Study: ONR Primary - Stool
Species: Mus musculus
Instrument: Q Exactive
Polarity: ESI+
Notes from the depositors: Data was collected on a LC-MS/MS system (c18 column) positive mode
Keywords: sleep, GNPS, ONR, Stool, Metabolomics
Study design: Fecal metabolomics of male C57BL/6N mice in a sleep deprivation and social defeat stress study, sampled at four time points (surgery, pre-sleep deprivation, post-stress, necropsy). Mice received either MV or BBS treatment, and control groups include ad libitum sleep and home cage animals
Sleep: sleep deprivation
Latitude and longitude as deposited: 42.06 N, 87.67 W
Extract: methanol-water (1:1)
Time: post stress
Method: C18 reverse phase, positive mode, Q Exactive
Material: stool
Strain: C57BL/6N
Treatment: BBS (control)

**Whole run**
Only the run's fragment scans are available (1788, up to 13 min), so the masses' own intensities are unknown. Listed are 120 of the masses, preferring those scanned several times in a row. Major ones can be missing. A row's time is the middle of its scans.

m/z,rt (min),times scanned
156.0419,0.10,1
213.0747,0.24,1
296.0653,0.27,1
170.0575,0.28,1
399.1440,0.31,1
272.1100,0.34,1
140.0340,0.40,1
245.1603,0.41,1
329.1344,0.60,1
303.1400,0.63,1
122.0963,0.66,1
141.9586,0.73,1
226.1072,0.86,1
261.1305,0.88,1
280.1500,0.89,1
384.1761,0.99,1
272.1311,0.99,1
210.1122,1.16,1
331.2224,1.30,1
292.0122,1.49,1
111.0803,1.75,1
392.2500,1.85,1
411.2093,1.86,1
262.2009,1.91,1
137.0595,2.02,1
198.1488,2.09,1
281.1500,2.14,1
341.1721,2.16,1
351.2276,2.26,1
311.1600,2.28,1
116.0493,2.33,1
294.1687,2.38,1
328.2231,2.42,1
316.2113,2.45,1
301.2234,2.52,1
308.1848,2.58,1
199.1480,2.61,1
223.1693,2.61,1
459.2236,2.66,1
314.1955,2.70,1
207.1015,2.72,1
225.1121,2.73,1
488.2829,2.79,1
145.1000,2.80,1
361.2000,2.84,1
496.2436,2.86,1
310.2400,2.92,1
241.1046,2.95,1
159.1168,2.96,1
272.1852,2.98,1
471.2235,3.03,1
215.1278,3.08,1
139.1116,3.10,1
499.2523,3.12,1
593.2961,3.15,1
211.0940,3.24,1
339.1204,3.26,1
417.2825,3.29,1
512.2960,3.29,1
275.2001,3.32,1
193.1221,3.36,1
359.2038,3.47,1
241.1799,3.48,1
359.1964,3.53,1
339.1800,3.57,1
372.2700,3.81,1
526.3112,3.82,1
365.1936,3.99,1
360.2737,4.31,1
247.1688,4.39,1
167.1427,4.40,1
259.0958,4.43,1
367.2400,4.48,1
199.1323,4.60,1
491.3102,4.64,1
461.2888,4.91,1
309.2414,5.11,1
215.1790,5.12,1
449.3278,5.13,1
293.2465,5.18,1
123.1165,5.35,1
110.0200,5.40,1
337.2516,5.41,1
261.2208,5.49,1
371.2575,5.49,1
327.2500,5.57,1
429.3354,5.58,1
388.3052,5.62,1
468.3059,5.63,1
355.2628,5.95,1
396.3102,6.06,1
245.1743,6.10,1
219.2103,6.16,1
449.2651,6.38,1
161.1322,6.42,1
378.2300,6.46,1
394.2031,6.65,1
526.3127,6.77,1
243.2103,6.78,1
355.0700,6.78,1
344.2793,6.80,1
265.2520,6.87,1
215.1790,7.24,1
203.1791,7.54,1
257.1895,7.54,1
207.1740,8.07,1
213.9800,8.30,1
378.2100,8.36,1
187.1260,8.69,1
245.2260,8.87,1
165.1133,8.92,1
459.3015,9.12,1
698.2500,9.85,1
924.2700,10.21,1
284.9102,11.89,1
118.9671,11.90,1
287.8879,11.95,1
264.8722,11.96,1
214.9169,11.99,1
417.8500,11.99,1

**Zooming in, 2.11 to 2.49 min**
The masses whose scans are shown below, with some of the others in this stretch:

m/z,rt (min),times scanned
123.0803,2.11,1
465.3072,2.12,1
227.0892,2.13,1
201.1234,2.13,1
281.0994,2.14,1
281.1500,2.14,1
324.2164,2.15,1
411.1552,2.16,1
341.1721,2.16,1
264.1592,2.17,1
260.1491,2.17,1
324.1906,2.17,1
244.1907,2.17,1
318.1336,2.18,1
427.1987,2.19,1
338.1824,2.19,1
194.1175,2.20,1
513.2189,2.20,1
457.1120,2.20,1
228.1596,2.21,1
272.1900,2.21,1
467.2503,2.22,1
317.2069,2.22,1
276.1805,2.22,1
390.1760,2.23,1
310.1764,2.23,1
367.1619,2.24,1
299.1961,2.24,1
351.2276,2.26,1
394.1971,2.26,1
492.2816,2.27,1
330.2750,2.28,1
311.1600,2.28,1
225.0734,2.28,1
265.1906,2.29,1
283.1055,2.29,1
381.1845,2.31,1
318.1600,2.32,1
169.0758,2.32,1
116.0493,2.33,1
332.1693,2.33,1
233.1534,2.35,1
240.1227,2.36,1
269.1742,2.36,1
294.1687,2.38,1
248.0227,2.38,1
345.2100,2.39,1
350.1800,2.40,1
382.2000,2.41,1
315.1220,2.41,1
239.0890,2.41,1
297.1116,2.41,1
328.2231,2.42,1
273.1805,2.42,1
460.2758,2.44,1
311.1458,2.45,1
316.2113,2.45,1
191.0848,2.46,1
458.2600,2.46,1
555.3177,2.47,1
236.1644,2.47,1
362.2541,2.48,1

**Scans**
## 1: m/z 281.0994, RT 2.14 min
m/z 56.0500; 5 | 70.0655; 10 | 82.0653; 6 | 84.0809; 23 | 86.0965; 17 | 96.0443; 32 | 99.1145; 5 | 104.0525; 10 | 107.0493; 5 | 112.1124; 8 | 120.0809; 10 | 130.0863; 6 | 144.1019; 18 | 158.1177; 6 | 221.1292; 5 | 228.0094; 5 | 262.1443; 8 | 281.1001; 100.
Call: By mass alone: 144.1019 C7H14NO2+, 130.0863 C6H12NO2+, 120.0809 C8H10N+, 107.0493 C7H7O+, 96.0443 C5H6NO+, 86.0965 C5H12N+, 84.0809 C5H10N+, 82.0653 C5H8N+, 70.0655 C4H8N+, 56.0500 C3H6N+.

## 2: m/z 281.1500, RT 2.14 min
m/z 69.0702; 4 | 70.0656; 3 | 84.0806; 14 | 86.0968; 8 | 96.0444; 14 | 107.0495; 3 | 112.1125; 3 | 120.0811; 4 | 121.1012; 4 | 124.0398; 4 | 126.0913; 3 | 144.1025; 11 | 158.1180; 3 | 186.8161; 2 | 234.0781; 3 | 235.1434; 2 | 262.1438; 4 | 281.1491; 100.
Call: Ion formula probably C14H21N2O4+. This scan alone may not settle the call.
Peak assignments: 281.1491 C14H21N2O4+ precursor; 235.1434 C13H19N2O2+; 158.1180 C8H16NO2+; 144.1025 C7H14NO2+; 126.0913 C7H12NO+; 124.0398 C6H6NO2+; 121.1012 C9H13+; 120.0811 C8H10N+; 112.1125 C7H14N+; 107.0495 C7H7O+; 96.0444 C5H6NO+; 86.0968 C5H12N+; 84.0806 C5H10N+; 70.0656 C4H8N+; 69.0702 C5H9+

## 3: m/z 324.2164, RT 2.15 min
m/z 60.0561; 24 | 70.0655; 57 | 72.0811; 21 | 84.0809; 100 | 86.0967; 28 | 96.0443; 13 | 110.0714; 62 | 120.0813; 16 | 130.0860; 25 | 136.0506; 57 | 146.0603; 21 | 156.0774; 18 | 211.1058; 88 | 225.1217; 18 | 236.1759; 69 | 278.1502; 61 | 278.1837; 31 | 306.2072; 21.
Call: Ion formula C18H30NO4+; adduct and structure open. This scan alone may not settle the call.
Peak assignments: 306.2072 C18H28NO3+; 278.1502 C16H22O4+•; 236.1759 C15H24O2+•; 146.0603 C9H8NO+; 130.0860 C6H12NO2+; 120.0813 C8H10N+; 96.0443 C5H6NO+; 86.0967 C5H12N+; 84.0809 C5H10N+; 72.0811 C4H10N+; 70.0655 C4H8N+
Possible structures for C18H29NO4 [M+H]+ (probability): CCCCCC(O)C=CCN(C)CC(O)c1ccc(O)c(O)c1 (0.11); Cicloprolol, CC(C)NCC(O)COc1ccc(OCCOCC2CC2)cc1 (0.06); CC=CC(O)C(C(=O)N1CCCCC1C(=O)O)C1CCCCC1 (0.04); something else (0.79)

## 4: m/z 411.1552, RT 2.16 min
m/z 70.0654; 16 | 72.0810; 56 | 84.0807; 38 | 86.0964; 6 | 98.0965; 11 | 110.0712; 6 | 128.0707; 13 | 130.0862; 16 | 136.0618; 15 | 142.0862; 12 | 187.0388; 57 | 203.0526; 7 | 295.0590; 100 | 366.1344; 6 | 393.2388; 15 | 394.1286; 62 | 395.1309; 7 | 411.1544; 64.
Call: Precursor loses NH3 to 394.1286. Formula candidates: C22H23N2O6+, score 0.55. Under C22H23N2O6+: fragments: 394.1286 C22H20NO6+, 366.1344 C21H20NO5+, 295.0590 C17H11O5+, 187.0388 C11H7O3+, 142.0862 C7H12NO2+, 130.0862 C6H12NO2+, 128.0707 C6H10NO2+, 98.0965 C6H12N+, 86.0964 C5H12N+, 84.0807 C5H10N+, 72.0810 C4H10N+, 70.0654 C4H8N+.

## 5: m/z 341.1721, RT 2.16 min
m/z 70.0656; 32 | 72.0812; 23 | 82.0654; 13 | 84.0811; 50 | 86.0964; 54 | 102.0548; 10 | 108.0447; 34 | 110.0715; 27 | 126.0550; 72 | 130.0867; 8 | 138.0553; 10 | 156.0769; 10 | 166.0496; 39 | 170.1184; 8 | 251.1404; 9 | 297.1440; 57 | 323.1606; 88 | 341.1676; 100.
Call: By mass alone: 156.0769 C6H10N3O2+, 138.0553 C7H8NO2+, 130.0867 C6H12NO2+, 126.0550 C6H8NO2+, 108.0447 C6H6NO+, 102.0548 C4H8NO2+, 86.0964 C5H12N+, 84.0811 C5H10N+, 82.0654 C5H8N+, 72.0812 C4H10N+, 70.0656 C4H8N+.

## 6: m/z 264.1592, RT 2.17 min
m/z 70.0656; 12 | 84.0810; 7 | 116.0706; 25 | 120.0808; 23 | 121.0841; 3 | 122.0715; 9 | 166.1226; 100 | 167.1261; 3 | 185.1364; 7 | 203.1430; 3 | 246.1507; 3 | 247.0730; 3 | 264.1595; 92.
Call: Ion formula probably C15H22NO3+.
Peak assignments: 264.1595 C15H22NO3+ precursor; 166.1226 C10H16NO+; 120.0808 C8H10N+; 116.0706 C5H10NO2+; 84.0810 C5H10N+; 70.0656 C4H8N+

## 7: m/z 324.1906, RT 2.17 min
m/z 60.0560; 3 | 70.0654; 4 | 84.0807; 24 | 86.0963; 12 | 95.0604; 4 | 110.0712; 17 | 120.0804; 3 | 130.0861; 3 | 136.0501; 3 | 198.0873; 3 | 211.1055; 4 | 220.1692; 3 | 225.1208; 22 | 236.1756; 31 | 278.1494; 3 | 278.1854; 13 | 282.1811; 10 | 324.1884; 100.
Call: Precursor loses C2H2O to 282.1811, CH2O2 to 278.1854, C2H6O to 278.1494. By mass alone: 130.0861 C6H12NO2+, 120.0804 C8H10N+, 110.0712 C5H8N3+, 95.0604 C5H7N2+, 86.0963 C5H12N+, 84.0807 C5H10N+, 70.0654 C4H8N+.

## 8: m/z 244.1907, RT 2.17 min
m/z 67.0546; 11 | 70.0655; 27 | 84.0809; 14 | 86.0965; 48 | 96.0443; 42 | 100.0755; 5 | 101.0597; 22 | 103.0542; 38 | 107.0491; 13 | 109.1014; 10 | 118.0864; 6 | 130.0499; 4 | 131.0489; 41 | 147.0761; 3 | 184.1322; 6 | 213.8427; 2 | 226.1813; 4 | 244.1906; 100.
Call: By mass alone: 130.0499 C5H8NO3+, 118.0864 C5H12NO2+, 109.1014 C8H13+, 101.0597 C5H9O2+, 100.0755 C5H10NO+, 86.0965 C5H12N+, 84.0809 C5H10N+, 70.0655 C4H8N+, 67.0546 C5H7+.

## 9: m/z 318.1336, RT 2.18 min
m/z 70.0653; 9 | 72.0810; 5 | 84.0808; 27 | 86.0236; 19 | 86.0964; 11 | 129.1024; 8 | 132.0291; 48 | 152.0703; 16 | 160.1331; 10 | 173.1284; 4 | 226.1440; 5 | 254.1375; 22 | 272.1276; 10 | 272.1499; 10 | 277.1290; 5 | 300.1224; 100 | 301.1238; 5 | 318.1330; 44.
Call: Ion formula probably C17H20NO5+. This scan alone may not settle the call.
Peak assignments: 318.1330 C17H20NO5+ precursor; 300.1224 C17H18NO4+; 272.1276 C16H18NO3+; 152.0703 C8H10NO2+; 132.0291 C4H6NO4+; 86.0964 C5H12N+; 86.0236 C3H4NO2+; 84.0808 C5H10N+; 72.0810 C4H10N+; 70.0653 C4H8N+

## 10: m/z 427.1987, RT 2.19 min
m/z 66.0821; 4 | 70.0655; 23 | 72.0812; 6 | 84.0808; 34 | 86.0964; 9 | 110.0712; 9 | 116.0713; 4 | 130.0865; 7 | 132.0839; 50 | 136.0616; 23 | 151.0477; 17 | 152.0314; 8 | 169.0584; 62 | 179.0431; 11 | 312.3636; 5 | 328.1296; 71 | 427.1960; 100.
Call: By mass alone: 136.0616 C5H6N5+, 130.0865 C6H12NO2+, 110.0712 C5H8N3+, 86.0964 C5H12N+, 84.0808 C5H10N+, 72.0812 C4H10N+, 70.0655 C4H8N+.

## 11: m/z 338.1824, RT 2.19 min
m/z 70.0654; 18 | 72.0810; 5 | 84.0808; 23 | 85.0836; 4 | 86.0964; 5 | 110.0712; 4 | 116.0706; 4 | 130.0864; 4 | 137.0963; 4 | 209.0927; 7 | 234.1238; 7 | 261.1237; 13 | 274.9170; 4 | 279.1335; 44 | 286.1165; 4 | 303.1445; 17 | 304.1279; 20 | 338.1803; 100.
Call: Precursor loses H2O + NH3 to 303.1445. By mass alone: 137.0963 C9H13O+, 130.0864 C6H12NO2+, 116.0706 C5H10NO2+, 110.0712 C5H8N3+, 86.0964 C5H12N+, 84.0808 C5H10N+, 72.0810 C4H10N+, 70.0654 C4H8N+.

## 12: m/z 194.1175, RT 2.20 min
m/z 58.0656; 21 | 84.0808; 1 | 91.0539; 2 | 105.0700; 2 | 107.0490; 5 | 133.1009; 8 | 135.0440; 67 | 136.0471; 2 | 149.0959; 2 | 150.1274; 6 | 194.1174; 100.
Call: Tentatively (4-carboxyphenyl)methyl-trimethylazanium, C[N+](C)(C)Cc1ccc(C(=O)O)cc1 or a related isomer (C11H16NO2, [M]+).
Peak assignments: 194.1174 C11H16NO2+ precursor; 150.1274 C10H16N+; 135.0440 C8H7O2+; 133.1009 C10H13+; 107.0490 C7H7O+; 58.0656 C3H8N+
Possible structures for C11H16NO2 [M]+ (probability): (4-carboxyphenyl)methyl-trimethylazanium, C[N+](C)(C)Cc1ccc(C(=O)O)cc1 (0.48); (3-carboxyphenyl)methyl-trimethylazanium, C[N+](C)(C)Cc1cccc(C(=O)O)c1 (0.06); something else (0.46)

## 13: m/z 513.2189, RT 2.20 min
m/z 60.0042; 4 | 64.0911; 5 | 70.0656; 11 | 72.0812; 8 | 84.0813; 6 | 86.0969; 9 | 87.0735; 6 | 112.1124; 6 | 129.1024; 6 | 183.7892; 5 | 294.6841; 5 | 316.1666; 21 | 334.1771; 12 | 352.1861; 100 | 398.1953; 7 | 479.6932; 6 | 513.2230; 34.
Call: By mass alone: 129.1024 C6H13N2O+, 112.1124 C7H14N+, 86.0969 C5H12N+, 84.0813 C5H10N+, 72.0812 C4H10N+, 70.0656 C4H8N+. Formula candidates: C25H34N2NaO8+, score 0.17.

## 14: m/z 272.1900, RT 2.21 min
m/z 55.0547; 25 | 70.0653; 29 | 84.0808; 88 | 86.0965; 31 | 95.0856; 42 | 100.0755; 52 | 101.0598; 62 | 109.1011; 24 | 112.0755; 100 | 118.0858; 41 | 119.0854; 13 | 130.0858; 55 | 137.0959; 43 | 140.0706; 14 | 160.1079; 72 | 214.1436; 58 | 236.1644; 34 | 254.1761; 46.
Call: By mass alone: 109.1011 C8H13+, 95.0856 C7H11+, 86.0965 C5H12N+, 84.0808 C5H10N+, 70.0653 C4H8N+, 55.0547 C4H7+.

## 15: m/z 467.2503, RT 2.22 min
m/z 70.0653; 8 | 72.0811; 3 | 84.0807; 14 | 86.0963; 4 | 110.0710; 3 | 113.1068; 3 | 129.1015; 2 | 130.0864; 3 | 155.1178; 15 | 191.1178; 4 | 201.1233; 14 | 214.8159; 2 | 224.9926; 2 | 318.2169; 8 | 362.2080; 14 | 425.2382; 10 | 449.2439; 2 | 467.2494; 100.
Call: Ion formula probably C22H35N4O7+. This scan alone may not settle the call.
Peak assignments: 467.2494 C22H35N4O7+ precursor; 425.2382 C20H33N4O6+; 362.2080 C19H28N3O4+; 318.2169 C18H28N3O2+; 201.1233 C9H17N2O3+; 191.1178 C11H15N2O+; 155.1178 C8H15N2O+; 130.0864 C6H12NO2+; 129.1015 C6H13N2O+; 113.1068 C6H13N2+; 110.0710 C5H8N3+; 86.0963 C5H12N+; 84.0807 C5H10N+; 72.0811 C4H10N+; 70.0653 C4H8N+

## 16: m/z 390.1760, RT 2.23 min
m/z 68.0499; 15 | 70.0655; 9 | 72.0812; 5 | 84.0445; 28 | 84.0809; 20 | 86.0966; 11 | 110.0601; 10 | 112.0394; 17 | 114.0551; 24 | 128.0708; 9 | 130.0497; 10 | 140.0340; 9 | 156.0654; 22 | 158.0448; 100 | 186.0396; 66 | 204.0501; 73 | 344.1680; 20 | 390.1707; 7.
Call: Ion formula probably C17H28NO9+.
Peak assignments: 204.0501 C7H10NO6+; 186.0396 C7H8NO5+; 158.0448 C6H8NO4+; 156.0654 C7H10NO3+; 140.0340 C6H6NO3+; 130.0497 C5H8NO3+; 128.0708 C6H10NO2+; 114.0551 C5H8NO2+; 112.0394 C5H6NO2+; 110.0601 C6H8NO+; 86.0966 C5H12N+; 84.0809 C5H10N+; 84.0445 C4H6NO+; 72.0812 C4H10N+; 70.0655 C4H8N+; 68.0499 C4H6N+

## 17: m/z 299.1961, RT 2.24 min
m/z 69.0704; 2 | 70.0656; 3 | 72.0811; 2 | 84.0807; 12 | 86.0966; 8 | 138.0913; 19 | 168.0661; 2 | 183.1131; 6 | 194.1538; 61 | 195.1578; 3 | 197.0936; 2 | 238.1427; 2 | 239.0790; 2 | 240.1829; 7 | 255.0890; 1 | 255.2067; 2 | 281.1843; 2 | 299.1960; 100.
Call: Ion formula probably C15H27N2O4+.
Peak assignments: 299.1960 C15H27N2O4+ precursor; 194.1538 C12H20NO+; 183.1131 C9H15N2O2+; 138.0913 C8H12NO+; 86.0966 C5H12N+; 84.0807 C5H10N+; 70.0656 C4H8N+

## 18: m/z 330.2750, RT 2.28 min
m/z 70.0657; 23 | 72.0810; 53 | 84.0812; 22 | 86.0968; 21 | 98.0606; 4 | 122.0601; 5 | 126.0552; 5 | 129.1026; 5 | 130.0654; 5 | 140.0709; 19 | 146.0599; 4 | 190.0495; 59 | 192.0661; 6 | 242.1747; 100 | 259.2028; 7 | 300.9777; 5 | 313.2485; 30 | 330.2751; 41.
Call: C17H36N3O3+; most likely C17H35N3O3 as [M+H]+. No structure assigned.
Peak assignments: 330.2751 C17H36N3O3+ precursor; 313.2485 C17H33N2O3+; 242.1747 C13H24NO3+; 146.0599 C9H8NO+; 140.0709 C7H10NO2+; 130.0654 C9H8N+; 129.1026 C6H13N2O+; 126.0552 C6H8NO2+; 122.0601 C7H8NO+; 98.0606 C5H8NO+; 86.0968 C5H12N+; 84.0812 C5H10N+; 72.0810 C4H10N+; 70.0657 C4H8N+
Possible structures for C17H35N3O3 [M+H]+ (probability): NCCCCNCCCNC(=O)CCCCCCCCC(=O)O (in silico) (0.14); NCCCNCCCCNC(=O)CCCCCCCCC(=O)O (in silico) (0.07); something else (0.79)

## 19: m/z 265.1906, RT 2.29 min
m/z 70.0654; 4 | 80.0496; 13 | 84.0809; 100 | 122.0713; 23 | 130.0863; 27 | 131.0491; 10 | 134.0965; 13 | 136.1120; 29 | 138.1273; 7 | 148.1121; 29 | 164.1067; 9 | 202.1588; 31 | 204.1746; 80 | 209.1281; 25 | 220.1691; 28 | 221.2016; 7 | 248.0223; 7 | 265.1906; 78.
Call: Ion formula probably C15H25N2O2+. Likely class: Carboxylic acids and derivatives.
Peak assignments: 265.1906 C15H25N2O2+ precursor; 221.2016 C14H25N2+; 220.1691 C14H22NO+; 209.1281 C11H17N2O2+; 204.1746 C14H22N+; 202.1588 C14H20N+; 164.1067 C10H14NO+; 148.1121 C10H14N+; 138.1273 C9H16N+; 136.1120 C9H14N+; 134.0965 C9H12N+; 131.0491 C9H7O+; 130.0863 C6H12NO2+; 84.0809 C5H10N+; 80.0496 C5H6N+

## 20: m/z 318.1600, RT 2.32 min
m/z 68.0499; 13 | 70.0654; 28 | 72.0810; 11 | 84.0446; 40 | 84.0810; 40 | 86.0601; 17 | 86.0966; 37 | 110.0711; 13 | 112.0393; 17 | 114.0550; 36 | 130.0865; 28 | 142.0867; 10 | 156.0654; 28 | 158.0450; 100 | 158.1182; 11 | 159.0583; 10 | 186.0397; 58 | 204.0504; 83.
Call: By mass alone: 142.0867 C7H12NO2+, 130.0865 C6H12NO2+, 114.0550 C5H8NO2+, 112.0393 C5H6NO2+, 110.0711 C5H8N3+, 86.0966 C5H12N+, 86.0601 C4H8NO+, 84.0810 C5H10N+, 84.0446 C4H6NO+, 72.0810 C4H10N+, 70.0654 C4H8N+, 68.0499 C4H6N+.

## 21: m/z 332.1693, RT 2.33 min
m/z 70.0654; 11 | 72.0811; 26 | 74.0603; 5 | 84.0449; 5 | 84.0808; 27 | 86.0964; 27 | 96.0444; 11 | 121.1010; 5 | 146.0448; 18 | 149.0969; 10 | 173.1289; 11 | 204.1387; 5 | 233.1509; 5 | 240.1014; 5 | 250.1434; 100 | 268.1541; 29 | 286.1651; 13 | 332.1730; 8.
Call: Ion formula C15H26NO7+; adduct and structure open. Likely class: Carboxylic acids and derivatives.
Peak assignments: 332.1730 C15H26NO7+ precursor; 286.1651 C14H24NO5+; 268.1541 C14H22NO4+; 250.1434 C14H20NO3+; 204.1387 C13H18NO+; 149.0969 C10H13O+; 146.0448 C5H8NO4+; 121.1010 C9H13+; 96.0444 C5H6NO+; 86.0964 C5H12N+; 84.0808 C5H10N+; 84.0449 C4H6NO+; 74.0603 C3H8NO+; 72.0811 C4H10N+; 70.0654 C4H8N+

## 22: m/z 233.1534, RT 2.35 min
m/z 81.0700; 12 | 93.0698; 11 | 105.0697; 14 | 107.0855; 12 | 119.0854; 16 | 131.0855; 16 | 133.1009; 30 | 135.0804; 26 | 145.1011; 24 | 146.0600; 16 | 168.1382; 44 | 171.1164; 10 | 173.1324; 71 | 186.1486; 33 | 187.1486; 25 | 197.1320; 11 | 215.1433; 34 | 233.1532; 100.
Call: Ion formula C15H21O2+; adduct and structure open.
Peak assignments: 233.1532 C15H21O2+ precursor; 215.1433 C15H19O+; 197.1320 C15H17+; 187.1486 C14H19+; 173.1324 C13H17+; 171.1164 C13H15+; 145.1011 C11H13+; 135.0804 C9H11O+; 133.1009 C10H13+; 131.0855 C10H11+; 119.0854 C9H11+; 107.0855 C8H11+; 105.0697 C8H9+; 93.0698 C7H9+; 81.0700 C6H9+

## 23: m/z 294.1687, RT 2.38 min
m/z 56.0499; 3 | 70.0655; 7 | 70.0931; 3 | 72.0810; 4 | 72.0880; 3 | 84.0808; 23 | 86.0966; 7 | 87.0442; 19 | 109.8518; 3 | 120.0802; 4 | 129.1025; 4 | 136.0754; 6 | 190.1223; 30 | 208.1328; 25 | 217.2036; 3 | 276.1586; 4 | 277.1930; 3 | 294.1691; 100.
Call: Ion formula C16H24NO4+; adduct and structure open.
Peak assignments: 294.1691 C16H24NO4+ precursor; 276.1586 C16H22NO3+; 208.1328 C12H18NO2+; 190.1223 C12H16NO+; 136.0754 C8H10NO+; 120.0802 C8H10N+; 87.0442 C4H7O2+; 86.0966 C5H12N+; 84.0808 C5H10N+; 72.0810 C4H10N+; 70.0655 C4H8N+; 56.0499 C3H6N+

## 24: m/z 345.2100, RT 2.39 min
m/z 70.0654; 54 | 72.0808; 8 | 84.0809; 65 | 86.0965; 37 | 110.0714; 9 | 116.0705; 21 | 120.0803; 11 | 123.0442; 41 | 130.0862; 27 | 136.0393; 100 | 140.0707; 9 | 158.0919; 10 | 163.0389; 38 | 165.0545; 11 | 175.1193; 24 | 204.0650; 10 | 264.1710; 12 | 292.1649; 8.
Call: By mass alone: 140.0707 C7H10NO2+, 130.0862 C6H12NO2+, 123.0442 C7H7O2+, 120.0803 C8H10N+, 116.0705 C5H10NO2+, 110.0714 C5H8N3+, 86.0965 C5H12N+, 84.0809 C5H10N+, 72.0808 C4H10N+, 70.0654 C4H8N+.

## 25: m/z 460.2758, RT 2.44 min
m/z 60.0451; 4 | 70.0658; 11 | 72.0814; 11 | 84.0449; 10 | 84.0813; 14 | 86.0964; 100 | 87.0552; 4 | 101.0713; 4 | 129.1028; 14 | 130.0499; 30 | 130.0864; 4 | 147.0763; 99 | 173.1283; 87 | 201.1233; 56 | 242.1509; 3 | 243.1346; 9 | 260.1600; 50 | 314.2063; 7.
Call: C20H38N5O7+; most likely C20H37N5O7 as [M+H]+. No structure assigned.
Peak assignments: 314.2063 C15H28N3O4+; 260.1600 C11H22N3O4+; 243.1346 C11H19N2O4+; 201.1233 C9H17N2O3+; 173.1283 C8H17N2O2+; 147.0763 C5H11N2O3+; 130.0499 C5H8NO3+; 129.1028 C6H13N2O+; 87.0552 C3H7N2O+; 86.0964 C5H12N+; 84.0813 C5H10N+; 84.0449 C4H6NO+; 72.0814 C4H10N+; 70.0658 C4H8N+

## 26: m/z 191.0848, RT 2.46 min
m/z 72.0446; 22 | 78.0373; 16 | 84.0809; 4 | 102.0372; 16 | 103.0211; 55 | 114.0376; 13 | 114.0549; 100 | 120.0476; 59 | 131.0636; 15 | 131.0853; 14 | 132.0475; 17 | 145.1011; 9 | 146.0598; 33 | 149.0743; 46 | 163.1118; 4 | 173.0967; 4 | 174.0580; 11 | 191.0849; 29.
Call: C7H15N2O2S+; most likely C7H14N2O2S as [M+H]+. No structure assigned. Likely class: Carboxylic acids and derivatives.
Peak assignments: 191.0849 C7H15N2O2S+ precursor; 174.0580 C7H12NO2S+; 149.0743 C5H13N2OS+; 132.0475 C5H10NOS+; 131.0636 C5H11N2S+; 120.0476 C4H10NOS+; 114.0549 C5H8NO2+; 114.0376 C5H8NS+; 103.0211 C4H7OS+; 102.0372 C4H8NS+; 84.0809 C5H10N+; 78.0373 C2H8NS+; 72.0446 C3H6NO+
Possible structures for C7H14N2O2S [M+H]+ (probability): S-[2-(3-aminopropanoylamino)ethyl] ethanethioate, CC(=O)SCCNC(=O)CCN (0.38); CC(=O)NCCC(=O)SCCN (in silico) (0.04); something else (0.58)

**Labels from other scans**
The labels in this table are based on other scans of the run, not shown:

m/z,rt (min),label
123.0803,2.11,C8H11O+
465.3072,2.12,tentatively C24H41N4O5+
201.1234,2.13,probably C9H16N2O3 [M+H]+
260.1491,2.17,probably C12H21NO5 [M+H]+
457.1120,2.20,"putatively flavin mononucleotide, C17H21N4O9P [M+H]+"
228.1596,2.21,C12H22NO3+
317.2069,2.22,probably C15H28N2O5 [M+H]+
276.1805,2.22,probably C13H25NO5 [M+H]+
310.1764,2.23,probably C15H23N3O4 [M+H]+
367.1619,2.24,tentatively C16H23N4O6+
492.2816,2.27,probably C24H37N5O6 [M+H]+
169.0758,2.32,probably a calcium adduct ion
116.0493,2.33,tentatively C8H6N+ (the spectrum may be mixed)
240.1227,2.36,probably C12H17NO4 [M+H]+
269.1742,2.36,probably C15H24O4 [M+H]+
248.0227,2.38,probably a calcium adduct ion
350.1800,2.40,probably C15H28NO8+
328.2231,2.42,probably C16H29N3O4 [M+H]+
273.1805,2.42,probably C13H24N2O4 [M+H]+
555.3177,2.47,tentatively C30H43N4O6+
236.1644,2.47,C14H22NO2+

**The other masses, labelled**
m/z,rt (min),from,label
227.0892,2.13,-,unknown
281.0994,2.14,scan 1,unknown
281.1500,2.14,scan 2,tentatively C14H21N2O4+
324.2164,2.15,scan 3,probably C18H30NO4+
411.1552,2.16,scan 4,unknown
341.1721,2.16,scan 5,unknown
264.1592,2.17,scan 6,tentatively C15H22NO3+
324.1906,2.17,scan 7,unknown
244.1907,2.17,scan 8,unknown
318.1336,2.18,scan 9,tentatively C17H20NO5+
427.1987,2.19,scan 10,unknown
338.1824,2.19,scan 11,unknown
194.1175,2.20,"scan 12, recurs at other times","tentatively (4-carboxyphenyl)methyl-trimethylazanium or an isomer, C11H16NO2 [M]+, usually a lab contaminant (perhaps background, or a peak's tail)"
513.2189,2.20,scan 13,unknown
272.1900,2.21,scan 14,unknown
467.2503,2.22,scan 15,tentatively C22H35N4O7+
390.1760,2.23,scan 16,tentatively C17H28NO9+
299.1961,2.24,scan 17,tentatively C15H27N2O4+
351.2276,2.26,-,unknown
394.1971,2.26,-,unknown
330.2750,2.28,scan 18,probably C17H35N3O3 [M+H]+
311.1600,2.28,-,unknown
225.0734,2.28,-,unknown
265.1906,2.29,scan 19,tentatively C15H25N2O2+
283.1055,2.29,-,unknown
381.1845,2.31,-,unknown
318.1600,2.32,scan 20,unknown
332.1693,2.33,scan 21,C15H26NO7+
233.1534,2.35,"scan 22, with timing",probably [M+H-2H2O]+ of the molecule that gives 269.1742 (C15H24O4)
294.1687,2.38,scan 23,C16H24NO4+
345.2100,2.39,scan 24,unknown
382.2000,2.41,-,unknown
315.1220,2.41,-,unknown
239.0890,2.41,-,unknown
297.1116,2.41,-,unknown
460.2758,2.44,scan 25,probably C20H37N5O7 [M+H]+
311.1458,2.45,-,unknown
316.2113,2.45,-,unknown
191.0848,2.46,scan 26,probably C7H14N2O2S [M+H]+
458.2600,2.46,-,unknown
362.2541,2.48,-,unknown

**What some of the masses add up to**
- At 2.36 min, 2 masses probably come from one molecule, C15H24O4: 269.1742 [M+H]+ and 233.1534 [M+H-2H2O]+.